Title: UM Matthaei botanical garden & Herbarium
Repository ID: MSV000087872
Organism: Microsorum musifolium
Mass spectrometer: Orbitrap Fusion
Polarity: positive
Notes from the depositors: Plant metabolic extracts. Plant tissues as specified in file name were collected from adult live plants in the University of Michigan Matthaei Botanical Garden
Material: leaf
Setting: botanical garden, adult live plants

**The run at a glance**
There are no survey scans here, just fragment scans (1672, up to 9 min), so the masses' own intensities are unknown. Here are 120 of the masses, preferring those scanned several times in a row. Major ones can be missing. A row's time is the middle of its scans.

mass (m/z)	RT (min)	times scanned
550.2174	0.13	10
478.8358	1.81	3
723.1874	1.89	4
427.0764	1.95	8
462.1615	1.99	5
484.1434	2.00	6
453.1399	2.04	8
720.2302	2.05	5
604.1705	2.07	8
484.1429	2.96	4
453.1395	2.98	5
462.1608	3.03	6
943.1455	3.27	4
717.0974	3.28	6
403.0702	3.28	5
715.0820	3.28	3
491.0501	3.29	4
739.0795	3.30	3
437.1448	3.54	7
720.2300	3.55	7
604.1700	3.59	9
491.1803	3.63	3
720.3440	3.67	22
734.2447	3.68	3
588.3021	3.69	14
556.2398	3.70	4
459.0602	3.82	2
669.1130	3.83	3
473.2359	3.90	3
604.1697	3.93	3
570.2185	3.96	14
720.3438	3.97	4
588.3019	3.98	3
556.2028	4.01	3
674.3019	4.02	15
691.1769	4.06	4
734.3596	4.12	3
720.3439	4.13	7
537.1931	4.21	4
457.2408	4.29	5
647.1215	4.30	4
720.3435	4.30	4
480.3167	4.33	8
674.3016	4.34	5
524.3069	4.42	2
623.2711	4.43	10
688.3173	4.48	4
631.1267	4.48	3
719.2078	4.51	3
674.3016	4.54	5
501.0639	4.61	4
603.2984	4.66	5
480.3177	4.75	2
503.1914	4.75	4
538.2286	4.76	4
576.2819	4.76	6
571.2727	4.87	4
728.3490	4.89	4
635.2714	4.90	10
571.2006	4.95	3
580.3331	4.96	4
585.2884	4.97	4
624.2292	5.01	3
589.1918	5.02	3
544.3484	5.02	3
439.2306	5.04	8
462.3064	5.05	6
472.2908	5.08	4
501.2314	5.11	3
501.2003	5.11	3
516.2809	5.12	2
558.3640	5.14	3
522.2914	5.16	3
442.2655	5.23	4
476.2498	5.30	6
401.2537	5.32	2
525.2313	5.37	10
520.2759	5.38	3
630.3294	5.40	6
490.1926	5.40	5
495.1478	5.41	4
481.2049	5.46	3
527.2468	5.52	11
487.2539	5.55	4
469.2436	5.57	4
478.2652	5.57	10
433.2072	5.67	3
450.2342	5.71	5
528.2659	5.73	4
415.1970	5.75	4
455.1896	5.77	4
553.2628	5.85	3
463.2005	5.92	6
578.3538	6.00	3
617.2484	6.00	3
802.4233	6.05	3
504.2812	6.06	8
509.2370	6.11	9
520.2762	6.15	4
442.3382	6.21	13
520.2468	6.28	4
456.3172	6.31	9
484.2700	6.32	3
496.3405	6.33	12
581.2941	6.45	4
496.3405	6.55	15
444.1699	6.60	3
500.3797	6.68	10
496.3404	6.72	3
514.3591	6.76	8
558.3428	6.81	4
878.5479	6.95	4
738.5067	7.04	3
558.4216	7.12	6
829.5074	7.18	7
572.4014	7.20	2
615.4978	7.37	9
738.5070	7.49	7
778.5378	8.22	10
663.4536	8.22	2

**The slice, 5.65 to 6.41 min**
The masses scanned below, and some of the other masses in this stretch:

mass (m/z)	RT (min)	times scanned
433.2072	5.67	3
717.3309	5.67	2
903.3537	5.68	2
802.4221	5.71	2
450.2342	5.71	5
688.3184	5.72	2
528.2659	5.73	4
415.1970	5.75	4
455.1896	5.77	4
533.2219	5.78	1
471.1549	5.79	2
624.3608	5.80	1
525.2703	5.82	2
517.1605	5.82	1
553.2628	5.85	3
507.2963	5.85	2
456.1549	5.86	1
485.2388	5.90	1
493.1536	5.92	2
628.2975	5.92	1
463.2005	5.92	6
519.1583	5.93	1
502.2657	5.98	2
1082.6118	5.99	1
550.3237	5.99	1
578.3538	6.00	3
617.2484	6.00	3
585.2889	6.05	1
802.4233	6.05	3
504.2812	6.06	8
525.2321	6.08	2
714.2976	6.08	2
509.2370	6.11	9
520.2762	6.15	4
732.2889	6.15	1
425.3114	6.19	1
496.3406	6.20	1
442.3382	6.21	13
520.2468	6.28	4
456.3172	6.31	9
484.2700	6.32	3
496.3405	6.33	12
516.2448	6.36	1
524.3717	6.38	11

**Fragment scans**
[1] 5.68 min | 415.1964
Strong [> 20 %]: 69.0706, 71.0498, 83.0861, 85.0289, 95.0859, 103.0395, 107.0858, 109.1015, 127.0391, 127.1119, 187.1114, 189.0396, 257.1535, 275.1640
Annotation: C20H31O9+; most likely C20H30O9 as [M+H]+. No structure assigned. Estimated probability 0.82.
Annotated peaks: 275.1640 C17H23O3+ (C3H8O6 lost) | 257.1535 C17H21O2+ | 189.0396 C7H9O6+ | 187.1114 C13H15O+ | 127.1119 C8H15O+ | 127.0391 C6H7O3+ | 109.1015 C8H13+ | 107.0858 C8H11+ | 103.0395 C4H7O3+ | 95.0859 C7H11+ | 85.0289 C4H5O2+ | 83.0861 C6H11+ | 71.0498 C4H7O+ | 69.0706 C5H9+

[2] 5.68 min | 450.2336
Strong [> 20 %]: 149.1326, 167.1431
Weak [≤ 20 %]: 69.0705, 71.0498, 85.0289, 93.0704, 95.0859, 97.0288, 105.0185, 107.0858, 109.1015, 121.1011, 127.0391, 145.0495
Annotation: C20H36NO10+; most likely C20H32O10 as [M+NH4]+. No structure assigned. This scan alone may not settle the call. Estimated probability 0.86.
Annotated peaks: 167.1431 C11H19O+ | 149.1326 C11H17+ | 145.0495 C6H9O4+ | 127.0391 C6H7O3+ | 121.1011 C9H13+ | 109.1015 C8H13+ | 107.0858 C8H11+ | 105.0185 C3H5O4+ | 97.0288 C5H5O2+ | 95.0859 C7H11+ | 93.0704 C7H9+ | 85.0289 C4H5O2+ | 71.0498 C4H7O+

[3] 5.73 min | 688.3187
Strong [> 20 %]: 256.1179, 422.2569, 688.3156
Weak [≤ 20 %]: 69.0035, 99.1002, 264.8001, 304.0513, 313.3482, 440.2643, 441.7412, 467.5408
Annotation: Tentative composition C30H51NNaO15+. Another ion of the same compound would help confirm this. Estimated probability 0.59.
Annotated peaks: 688.3156 C30H51NNaO15+ precursor | 440.2643 C23H38NO7+ | 304.0513 C7H14NO12+ | 256.1179 C12H18NO5+

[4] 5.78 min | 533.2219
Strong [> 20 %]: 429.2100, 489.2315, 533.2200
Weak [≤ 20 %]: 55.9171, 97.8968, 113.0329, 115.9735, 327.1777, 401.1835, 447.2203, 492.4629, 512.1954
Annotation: C22H38NaO13+; most likely C22H38O13 as [M+Na]+. No structure assigned. This scan alone may not settle the call. Estimated probability 0.85.
Chance of each structure for C22H38O13 [M+Na]+: CC(C)CC(=O)OC1C(CO)OC(OC2(CO)OC(CO)C(O)C2O)C(OC(=O)CC(C)C)C1O: 0.04 | CC(C)CC(=O)OC1C(CO)OC(OC2(CO)OC(CO)C(O)C2O)C(O)C1OC(=O)CC(C)C: 0.03 | CCC(C)C(=O)OC1C(O)C(OC2(CO)OC(CO)C(O)C2O)OC(CO)C1OC(=O)CC(C)C: 0.03 | something else: 0.90
Annotated peaks: 533.2200 C22H38NaO13+ precursor | 489.2315 C21H38NaO11+ (CO2 lost) | 447.2203 C19H36NaO10+ (C3H2O3 lost) | 429.2100 C19H34NaO9+ (C3H4O4 lost) | 327.1777 C15H28NaO6+

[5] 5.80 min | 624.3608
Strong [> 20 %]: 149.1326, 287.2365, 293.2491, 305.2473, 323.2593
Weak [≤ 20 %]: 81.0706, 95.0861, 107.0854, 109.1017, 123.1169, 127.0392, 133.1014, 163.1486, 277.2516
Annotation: Tentative composition C29H54NO13+. Another ion of the same compound would help confirm this. Estimated probability 0.53.
Annotated peaks: 323.2593 C20H35O3+ | 305.2473 C20H33O2+ | 287.2365 C20H31O+ | 277.2516 C19H33O+ | 163.1486 C12H19+ | 149.1326 C11H17+ | 133.1014 C10H13+ | 127.0392 C6H7O3+ | 123.1169 C9H15+ | 109.1017 C8H13+ | 107.0854 C8H11+ | 95.0861 C7H11+ | 81.0706 C6H9+

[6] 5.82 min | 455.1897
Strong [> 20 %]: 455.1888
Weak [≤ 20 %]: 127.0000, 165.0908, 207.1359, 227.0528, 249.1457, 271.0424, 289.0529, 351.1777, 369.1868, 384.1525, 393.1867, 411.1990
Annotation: Comes out with scan 2, and the two masses fit one molecule, C20H32O10, as [M+NH4]+ there and [M+Na]+ here. So this ion is probably C20H32NaO10+.
Annotated peaks: 455.1888 C20H32NaO10+ precursor | 411.1990 C19H32NaO8+ (CO2 lost) | 351.1777 C17H28NaO6+ (C3H4O4 lost) | 271.0424 C9H12NaO8+ (C11H20O2 lost) | 249.1457 C13H22NaO3+ | 227.0528 C8H12NaO6+ | 207.1359 C11H20NaO2+ | 127.0000 C3H4NaO4+

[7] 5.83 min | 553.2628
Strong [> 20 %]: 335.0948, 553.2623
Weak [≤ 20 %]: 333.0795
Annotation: Composition C26H42NaO11+; not identified further. Estimated probability 0.93.
Annotated peaks: 553.2623 C26H42NaO11+ precursor | 335.0948 C11H20NaO10+ | 333.0795 C11H18NaO10+

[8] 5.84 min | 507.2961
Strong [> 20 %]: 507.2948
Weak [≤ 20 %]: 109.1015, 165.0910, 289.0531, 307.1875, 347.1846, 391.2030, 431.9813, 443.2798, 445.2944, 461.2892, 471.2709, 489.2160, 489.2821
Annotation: Tentative composition C28H43O8+. Estimated probability 0.83.
Annotated peaks: 507.2948 C28H43O8+ precursor | 461.2892 C27H41O6+ (CH2O2 lost) | 445.2944 C27H41O5+ (CH2O3 lost) | 443.2798 C27H39O5+ (CH2O2 + H2O lost) | 347.1846 C20H27O5+ (C8H16O3 lost) | 165.0910 C10H13O2+ | 109.1015 C8H13+

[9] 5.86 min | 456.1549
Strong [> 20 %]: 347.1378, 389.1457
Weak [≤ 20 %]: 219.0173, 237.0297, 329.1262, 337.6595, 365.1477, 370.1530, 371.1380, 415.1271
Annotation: No formula scored well. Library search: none.

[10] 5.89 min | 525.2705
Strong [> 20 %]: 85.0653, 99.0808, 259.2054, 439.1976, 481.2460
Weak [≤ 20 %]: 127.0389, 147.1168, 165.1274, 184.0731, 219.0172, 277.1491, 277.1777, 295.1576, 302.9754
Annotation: Low-mass fragments fit 165.1274 C11H17O+, 147.1168 C11H15+, 127.0389 C6H7O3+, 99.0808 C6H11O+, 85.0653 C5H9O+. No formula scored well. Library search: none.

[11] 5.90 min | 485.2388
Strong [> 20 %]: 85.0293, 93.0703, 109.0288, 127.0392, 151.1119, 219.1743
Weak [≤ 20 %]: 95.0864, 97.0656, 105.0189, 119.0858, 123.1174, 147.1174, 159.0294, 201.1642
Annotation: Composition C24H37O10+; not identified further. Estimated probability 0.97.
Annotated peaks: 219.1743 C15H23O+ | 201.1642 C15H21+ | 159.0294 C6H7O5+ | 151.1119 C10H15O+ | 147.1174 C11H15+ | 127.0392 C6H7O3+ | 123.1174 C9H15+ | 119.0858 C9H11+ | 109.0288 C6H5O2+ | 105.0189 C3H5O4+ | 97.0656 C6H9O+ | 95.0864 C7H11+ | 93.0703 C7H9+ | 85.0293 C4H5O2+

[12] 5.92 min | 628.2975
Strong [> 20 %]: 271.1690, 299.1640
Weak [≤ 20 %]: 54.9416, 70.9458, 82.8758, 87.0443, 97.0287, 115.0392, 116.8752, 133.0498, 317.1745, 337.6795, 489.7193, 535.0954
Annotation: Tentative composition C30H46NO13+. Estimated probability 0.61.
Annotated peaks: 317.1745 C19H25O4+ | 299.1640 C19H23O3+ | 271.1690 C18H23O2+ | 133.0498 C5H9O4+ | 115.0392 C5H7O3+ | 97.0287 C5H5O2+ | 87.0443 C4H7O2+

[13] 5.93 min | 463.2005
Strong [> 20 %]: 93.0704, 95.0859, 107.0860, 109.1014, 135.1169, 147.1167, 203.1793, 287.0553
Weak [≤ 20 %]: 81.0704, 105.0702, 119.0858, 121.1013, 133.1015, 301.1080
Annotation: Low-mass fragments fit 147.1167 C11H15+, 135.1169 C10H15+, 133.1015 C10H13+, 121.1013 C9H13+, 119.0858 C9H11+, 109.1014 C8H13+, 107.0860 C8H11+, 105.0702 C8H9+, 95.0859 C7H11+, 93.0704 C7H9+, 81.0704 C6H9+. No formula scored well. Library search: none.

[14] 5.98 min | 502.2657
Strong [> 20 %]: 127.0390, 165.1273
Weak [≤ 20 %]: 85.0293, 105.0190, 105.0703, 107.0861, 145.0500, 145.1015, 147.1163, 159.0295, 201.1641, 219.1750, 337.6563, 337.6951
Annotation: C24H40NO10+; most likely C24H36O10 as [M+NH4]+. No structure assigned. Estimated probability 0.86.
Annotated peaks: 219.1750 C15H23O+ | 201.1641 C15H21+ | 165.1273 C11H17O+ | 159.0295 C6H7O5+ | 147.1163 C11H15+ | 145.1015 C11H13+ | 145.0500 C6H9O4+ | 127.0390 C6H7O3+ | 107.0861 C8H11+ | 105.0703 C8H9+ | 105.0190 C3H5O4+ | 85.0293 C4H5O2+

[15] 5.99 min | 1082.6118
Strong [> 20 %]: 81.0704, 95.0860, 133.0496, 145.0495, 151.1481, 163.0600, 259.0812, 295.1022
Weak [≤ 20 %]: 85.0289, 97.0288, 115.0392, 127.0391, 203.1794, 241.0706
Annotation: C52H92NO22+; most likely C52H88O22 as [M+NH4]+. No structure assigned. Estimated probability 0.98.
Chance of each structure for C52H88O22 [M+NH4]+: CC(C)=CCCC(C)(OC1OC(COC2OCC(O)C(O)C2O)C(O)C(O)C1O)C1CCC2(C)C3CCC4C(C)(C)C(OC5OC(CO)C(O)C(O)C5OC5OC(CO)C(O)C(O)C5O)CCC4(C)C3CC(O)C12: 0.08 | CC(C)=CCCC(OC1OC(COC2OCC(O)C(O)C2O)C(O)C(O)C1O)C1CCC2(C)C1CCC1C3(CO)CCC(OC4OC(CO)C(O)C(O)C4OC4OC(CO)C(O)C(O)C4O)C(C)(C)C3CCC12C: 0.04 | CC(C)=CCCC(C)(OC1OC(COC2OCC(O)C(O)C2O)C(O)C(O)C1O)C1CCC2C1C(O)CC1C2(C)CCC2C(C)(C)C(OC3OC(CO)C(O)C(O)C3OC3OC(CO)C(O)C(O)C3O)CCC21C: 0.03 | something else: 0.85
Annotated peaks: 295.1022 C11H19O9+ | 259.0812 C11H15O7+ | 241.0706 C11H13O6+ | 203.1794 C15H23+ | 163.0600 C6H11O5+ | 151.1481 C11H19+ | 145.0495 C6H9O4+ | 133.0496 C5H9O4+ | 127.0391 C6H7O3+ | 115.0392 C5H7O3+ | 97.0288 C5H5O2+ | 95.0860 C7H11+ | 85.0289 C4H5O2+ | 81.0704 C6H9+

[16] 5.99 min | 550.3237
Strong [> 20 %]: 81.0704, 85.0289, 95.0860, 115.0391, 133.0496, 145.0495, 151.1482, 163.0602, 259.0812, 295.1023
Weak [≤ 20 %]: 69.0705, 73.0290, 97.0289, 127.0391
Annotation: Tentative composition C26H48NO11+. Estimated probability 0.56.
Annotated peaks: 295.1023 C11H19O9+ | 259.0812 C11H15O7+ | 163.0602 C6H11O5+ | 151.1482 C11H19+ | 145.0495 C6H9O4+ | 133.0496 C5H9O4+ | 127.0391 C6H7O3+ | 115.0391 C5H7O3+ | 97.0289 C5H5O2+ | 95.0860 C7H11+ | 85.0289 C4H5O2+ | 81.0704 C6H9+ | 73.0290 C3H5O2+ | 69.0705 C5H9+

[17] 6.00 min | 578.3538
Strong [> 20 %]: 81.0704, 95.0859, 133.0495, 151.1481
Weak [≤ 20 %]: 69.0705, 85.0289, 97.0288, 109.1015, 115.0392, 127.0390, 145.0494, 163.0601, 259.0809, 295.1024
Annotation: Tentative composition C28H52NO11+. Estimated probability 0.51.
Annotated peaks: 295.1024 C11H19O9+ | 259.0809 C11H15O7+ | 163.0601 C6H11O5+ | 151.1481 C11H19+ | 145.0494 C6H9O4+ | 133.0495 C5H9O4+ | 127.0390 C6H7O3+ | 115.0392 C5H7O3+ | 109.1015 C8H13+ | 97.0288 C5H5O2+ | 95.0859 C7H11+ | 85.0289 C4H5O2+ | 81.0704 C6H9+ | 69.0705 C5H9+

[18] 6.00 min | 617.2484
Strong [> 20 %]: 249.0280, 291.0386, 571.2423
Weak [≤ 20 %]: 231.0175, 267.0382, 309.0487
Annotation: Precursor loses CH2O2 to 571.2423. Tentative formulas, best first: C26H41N4O11S+ 0.12; C32H38N2NaO9+ 0.10. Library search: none.

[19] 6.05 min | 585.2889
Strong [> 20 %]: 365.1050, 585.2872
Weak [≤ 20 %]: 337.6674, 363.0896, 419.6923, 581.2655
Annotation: Tentative composition C27H46NaO12+. Estimated probability 0.74.
Annotated peaks: 585.2872 C27H46NaO12+ precursor | 365.1050 C12H22NaO11+ | 363.0896 C12H20NaO11+

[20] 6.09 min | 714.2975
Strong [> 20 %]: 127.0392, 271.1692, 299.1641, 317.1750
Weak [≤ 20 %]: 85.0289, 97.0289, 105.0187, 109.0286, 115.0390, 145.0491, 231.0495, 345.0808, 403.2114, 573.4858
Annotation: C33H48NO16+; most likely C33H44O16 as [M+NH4]+. No structure assigned. Estimated probability 0.98.
Annotated peaks: 403.2114 C23H31O6+ | 345.0808 C14H17O10+ | 317.1750 C19H25O4+ | 299.1641 C19H23O3+ | 271.1692 C18H23O2+ | 231.0495 C9H11O7+ | 145.0491 C6H9O4+ | 127.0392 C6H7O3+ | 115.0390 C5H7O3+ | 109.0286 C6H5O2+ | 105.0187 C3H5O4+ | 97.0289 C5H5O2+ | 85.0289 C4H5O2+

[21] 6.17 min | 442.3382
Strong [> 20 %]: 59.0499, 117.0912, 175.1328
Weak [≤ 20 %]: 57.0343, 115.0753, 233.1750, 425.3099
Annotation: Likely PPG (7), CC(O)COC(C)COC(C)COC(C)COC(C)COC(C)COC(C)CO (C21H44O8, [M+NH4]+). Estimated probability 0.86. Likely class: Organooxygen compounds.
Chance of each structure for C21H44O8 [M+NH4]+: PPG (7), CC(O)COC(C)COC(C)COC(C)COC(C)COC(C)COC(C)CO: 0.86 | CC(O)COCC(C)OCC(C)OCC(C)OCC(C)OCC(C)OCC(C)O: 0.03 | something else: 0.11
Annotated peaks: 425.3099 C21H45O8+ (NH3 lost) | 233.1750 C12H25O4+ | 175.1328 C9H19O3+ | 117.0912 C6H13O2+ | 59.0499 C3H7O+ | 57.0343 C3H5O+

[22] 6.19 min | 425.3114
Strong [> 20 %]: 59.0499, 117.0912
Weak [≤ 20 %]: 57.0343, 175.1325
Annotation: Comes out with scan 21, and the two masses fit one molecule, C21H44O8, as [M+NH4]+ there and [M+H]+ here. [M+H]+, C21H44O8, CC(O)COC(C)COC(C)COC(C)COC(C)COC(C)COC(C)CO, PPG (7) [level 2]. (Organic oxygen compounds > Organooxygen compounds).
Annotated peaks: 175.1325 C9H19O3+ | 117.0912 C6H13O2+ | 59.0499 C3H7O+ | 57.0343 C3H5O+

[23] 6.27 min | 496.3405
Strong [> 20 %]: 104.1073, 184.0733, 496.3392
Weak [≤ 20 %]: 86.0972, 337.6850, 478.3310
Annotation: lysophosphatidylcholine; LPC 16:0; C24H50NO7P; [M+H]+.
Annotated peaks: 496.3392 C24H51NO7P+ precursor | 478.3310 C24H49NO6P+ (H2O lost) | 184.0733 C5H15NO4P+ | 104.1073 C5H14NO+ | 86.0972 C5H12N+

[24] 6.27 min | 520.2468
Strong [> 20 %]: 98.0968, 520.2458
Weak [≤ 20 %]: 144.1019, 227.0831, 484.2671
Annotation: Low-mass fragments fit 144.1019 C7H14NO2+, 98.0968 C6H12N+. Tentative formulas, best first: C27H39NO7P+ 0.49. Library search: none.

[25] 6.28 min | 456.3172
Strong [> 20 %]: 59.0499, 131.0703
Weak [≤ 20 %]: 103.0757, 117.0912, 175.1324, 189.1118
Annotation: C21H46NO9+; most likely C21H42O9 as [M+NH4]+. No structure assigned. Estimated probability 0.99. Likely class: Organooxygen compounds.
Chance of each structure for C21H42O9 [M+NH4]+: CC(O)COC(C)COC(C)COC(C)COC(C)COC(C)COC(C)C(=O)O (in silico): 0.15 | CC(O)COC(C)COC(C)COC(C)COC(C)COC(C)COCCC(=O)O: 0.05 | something else: 0.80
Annotated peaks: 189.1118 C9H17O4+ | 131.0703 C6H11O3+ | 117.0912 C6H13O2+ | 103.0757 C5H11O2+ | 59.0499 C3H7O+

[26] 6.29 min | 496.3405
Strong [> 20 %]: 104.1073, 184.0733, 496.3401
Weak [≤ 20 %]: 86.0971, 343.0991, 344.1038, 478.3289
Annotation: Level 3: LPC 16:0 | C24H50NO7P | [M+H]+.
Annotated peaks: 496.3401 C24H51NO7P+ precursor | 478.3289 C24H49NO6P+ (H2O lost) | 184.0733 C5H15NO4P+ | 104.1073 C5H14NO+ | 86.0971 C5H12N+

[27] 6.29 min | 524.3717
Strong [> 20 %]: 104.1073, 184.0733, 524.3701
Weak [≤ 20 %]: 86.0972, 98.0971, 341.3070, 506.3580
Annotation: [M+H]+ of LPC 18:0, C26H54NO7P (rule-based lipid annotation).
Annotated peaks: 524.3701 C26H55NO7P+ precursor | 184.0733 C5H15NO4P+ | 104.1073 C5H14NO+ | 98.0971 C6H12N+ | 86.0972 C5H12N+

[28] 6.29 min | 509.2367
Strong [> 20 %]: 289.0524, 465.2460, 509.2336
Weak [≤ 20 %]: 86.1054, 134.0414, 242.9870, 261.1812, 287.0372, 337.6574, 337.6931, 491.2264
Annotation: C24H38NaO10+; most likely C24H38O10 as [M+Na]+. No structure assigned. Estimated probability 0.92.
Annotated peaks: 509.2336 C24H38NaO10+ precursor | 491.2264 C24H36NaO9+ (H2O lost) | 465.2460 C23H38NaO8+ (CO2 lost) | 289.0524 C9H14NaO9+ | 287.0372 C9H12NaO9+

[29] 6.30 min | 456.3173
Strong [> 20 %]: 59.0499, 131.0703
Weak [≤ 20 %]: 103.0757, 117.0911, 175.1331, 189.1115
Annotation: C21H46NO9+; most likely C21H42O9 as [M+NH4]+. No structure assigned. Estimated probability 0.99. Likely class: Organooxygen compounds.
Chance of each structure for C21H42O9 [M+NH4]+: CC(O)COC(C)COC(C)COC(C)COC(C)COC(C)COC(C)C(=O)O (in silico): 0.15 | CC(O)COC(C)COC(C)COC(C)COC(C)COC(C)COCCC(=O)O: 0.05 | something else: 0.80
Annotated peaks: 189.1115 C9H17O4+ | 131.0703 C6H11O3+ | 117.0911 C6H13O2+ | 103.0757 C5H11O2+ | 59.0499 C3H7O+

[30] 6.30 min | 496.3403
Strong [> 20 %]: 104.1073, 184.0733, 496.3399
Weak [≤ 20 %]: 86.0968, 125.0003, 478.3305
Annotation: LPC 16:0, C24H50NO7P, [M+H]+; lysophosphatidylcholine by its class-specific fragments.
Annotated peaks: 496.3399 C24H51NO7P+ precursor | 478.3305 C24H49NO6P+ (H2O lost) | 184.0733 C5H15NO4P+ | 104.1073 C5H14NO+ | 86.0968 C5H12N+

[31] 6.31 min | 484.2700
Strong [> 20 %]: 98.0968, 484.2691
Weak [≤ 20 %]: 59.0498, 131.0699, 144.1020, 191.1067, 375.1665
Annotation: Formula only (level 4): ion C28H38NO6+; adduct uncertain.
Annotated peaks: 484.2691 C28H38NO6+ precursor | 191.1067 C12H15O2+ | 144.1020 C7H14NO2+ | 131.0699 C6H11O3+ | 98.0968 C6H12N+ | 59.0498 C3H7O+

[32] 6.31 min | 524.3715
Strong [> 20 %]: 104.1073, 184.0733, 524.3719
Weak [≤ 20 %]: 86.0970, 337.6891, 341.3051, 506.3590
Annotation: lysophosphatidylcholine; LPC 18:0; C26H54NO7P; [M+H]+.
Annotated peaks: 524.3719 C26H55NO7P+ precursor | 506.3590 C26H53NO6P+ (H2O lost) | 341.3051 C21H41O3+ (C5H14NO4P lost) | 184.0733 C5H15NO4P+ | 104.1073 C5H14NO+ | 86.0970 C5H12N+

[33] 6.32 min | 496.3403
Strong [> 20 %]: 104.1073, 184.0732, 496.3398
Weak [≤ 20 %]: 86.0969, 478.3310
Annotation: [M+H]+ of LPC 16:0, C24H50NO7P (rule-based lipid annotation). Branching and the place of the chain on the backbone are not determined.
Annotated peaks: 496.3398 C24H51NO7P+ precursor | 478.3310 C24H49NO6P+ (H2O lost) | 184.0732 C5H15NO4P+ | 104.1073 C5H14NO+ | 86.0969 C5H12N+

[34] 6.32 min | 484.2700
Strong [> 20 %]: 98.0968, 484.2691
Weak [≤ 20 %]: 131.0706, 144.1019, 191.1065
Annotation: Tentative formulas, best first: C28H38NO6+ 0.87. Assuming C28H38NO6+: fragments: 191.1065 C12H15O2+, 144.1019 C7H14NO2+, 131.0706 C6H11O3+, 98.0968 C6H12N+. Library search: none.

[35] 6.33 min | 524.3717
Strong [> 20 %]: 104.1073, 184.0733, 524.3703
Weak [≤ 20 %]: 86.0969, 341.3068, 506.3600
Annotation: Level 3: LPC 18:0 | C26H54NO7P | [M+H]+.
Annotated peaks: 524.3703 C26H55NO7P+ precursor | 506.3600 C26H53NO6P+ (H2O lost) | 184.0733 C5H15NO4P+ | 104.1073 C5H14NO+ | 86.0969 C5H12N+

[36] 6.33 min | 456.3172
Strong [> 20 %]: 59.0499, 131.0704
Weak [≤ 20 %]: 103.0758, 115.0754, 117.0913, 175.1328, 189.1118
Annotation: C21H46NO9+; most likely C21H42O9 as [M+NH4]+. No structure assigned. Estimated probability 0.99. Likely class: Organooxygen compounds.
Chance of each structure for C21H42O9 [M+NH4]+: CC(O)COC(C)COC(C)COC(C)COC(C)COC(C)COC(C)C(=O)O (in silico): 0.15 | CC(O)COC(C)COC(C)COC(C)COC(C)COC(C)COCCC(=O)O: 0.05 | something else: 0.80
Annotated peaks: 189.1118 C9H17O4+ | 131.0704 C6H11O3+ | 117.0913 C6H13O2+ | 103.0758 C5H11O2+ | 59.0499 C3H7O+

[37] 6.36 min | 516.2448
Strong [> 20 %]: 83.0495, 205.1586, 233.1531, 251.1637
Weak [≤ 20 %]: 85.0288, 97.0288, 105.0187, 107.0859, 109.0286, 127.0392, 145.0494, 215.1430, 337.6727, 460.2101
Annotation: C24H38NO11+; most likely C24H34O11 as [M+NH4]+. No structure assigned. Estimated probability 0.81.
Annotated peaks: 251.1637 C15H23O3+ | 233.1531 C15H21O2+ | 215.1430 C15H19O+ | 205.1586 C14H21O+ | 145.0494 C6H9O4+ | 127.0392 C6H7O3+ | 109.0286 C6H5O2+ | 107.0859 C8H11+ | 105.0187 C3H5O4+ | 97.0288 C5H5O2+ | 85.0288 C4H5O2+ | 83.0495 C5H7O+

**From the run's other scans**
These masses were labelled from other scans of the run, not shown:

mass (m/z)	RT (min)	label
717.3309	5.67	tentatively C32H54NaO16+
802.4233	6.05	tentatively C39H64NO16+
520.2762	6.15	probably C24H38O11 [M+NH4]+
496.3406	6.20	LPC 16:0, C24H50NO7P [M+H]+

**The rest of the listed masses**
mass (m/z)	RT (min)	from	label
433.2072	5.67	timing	probably [M+H]+ of the molecule that gives 450.2342 (C20H32O10)
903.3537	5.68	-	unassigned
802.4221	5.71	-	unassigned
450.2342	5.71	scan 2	probably C20H32O10 [M+NH4]+
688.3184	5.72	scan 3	tentatively C30H51NNaO15+
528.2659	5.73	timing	probably [M+NH4]+ of the molecule that gives 533.2219 (C22H38O13)
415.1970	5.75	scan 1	probably C20H30O9 [M+H]+
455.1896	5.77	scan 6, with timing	probably [M+Na]+ of the molecule that gives 450.2342 (C20H32O10)
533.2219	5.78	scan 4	probably C22H38O13 [M+Na]+
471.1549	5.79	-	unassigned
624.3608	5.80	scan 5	tentatively C29H54NO13+
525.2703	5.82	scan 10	unassigned
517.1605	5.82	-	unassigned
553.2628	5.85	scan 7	C26H42NaO11+
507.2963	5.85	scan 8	tentatively C28H43O8+
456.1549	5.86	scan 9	unassigned
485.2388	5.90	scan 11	C24H37O10+
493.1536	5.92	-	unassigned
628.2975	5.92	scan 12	tentatively C30H46NO13+
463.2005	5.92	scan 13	unassigned
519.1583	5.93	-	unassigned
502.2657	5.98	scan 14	probably C24H36O10 [M+NH4]+
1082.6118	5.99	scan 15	probably C52H88O22 [M+NH4]+
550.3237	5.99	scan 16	tentatively C26H48NO11+
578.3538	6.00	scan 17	tentatively C28H52NO11+
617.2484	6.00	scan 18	unassigned
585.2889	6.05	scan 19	tentatively C27H46NaO12+
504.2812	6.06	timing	probably [M+NH4]+ of the molecule that gives 509.2370 (C24H38O10)
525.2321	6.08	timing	probably [M+Na]+ of the molecule that gives 520.2762 (C24H38O11)
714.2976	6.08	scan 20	probably C33H44O16 [M+NH4]+
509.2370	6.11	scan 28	probably C24H38O10 [M+Na]+
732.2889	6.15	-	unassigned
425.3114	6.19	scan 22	putatively PPG (7), C21H44O8 [M+H]+, usually a lab contaminant
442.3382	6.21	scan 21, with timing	probably [M+NH4]+ of the molecule that gives 425.3114 (putatively PPG (7)), usually a lab contaminant
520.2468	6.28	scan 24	unassigned
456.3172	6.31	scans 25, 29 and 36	probably C21H42O9 [M+NH4]+
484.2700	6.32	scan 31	C28H38NO6+
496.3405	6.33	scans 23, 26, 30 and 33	LPC 16:0, C24H50NO7P [M+H]+
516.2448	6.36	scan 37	probably C24H34O11 [M+NH4]+
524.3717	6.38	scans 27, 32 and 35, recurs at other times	LPC 18:0, C26H54NO7P [M+H]+ (perhaps background, or a peak's tail)

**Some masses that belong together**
- At 5.71 min, 3 masses probably come from one molecule, C20H32O10: 450.2342 [M+NH4]+, 433.2072 [M+H]+ and 455.1896 [M+Na]+.
- At 5.78 min, 2 masses probably come from one molecule, C22H38O13: 533.2219 [M+Na]+ and 528.2659 [M+NH4]+.
- At 6.11 min, 2 masses probably come from one molecule, C24H38O10: 509.2370 [M+Na]+ and 504.2812 [M+NH4]+.
- At 6.15 min, 2 masses probably come from one molecule, C24H38O11: 520.2762 [M+NH4]+ and 525.2321 [M+Na]+.
- At 6.19 min, 2 masses probably come from one molecule, putatively PPG (7) (C21H44O8), usually a lab contaminant: 425.3114 [M+H]+ and 442.3382 [M+NH4]+.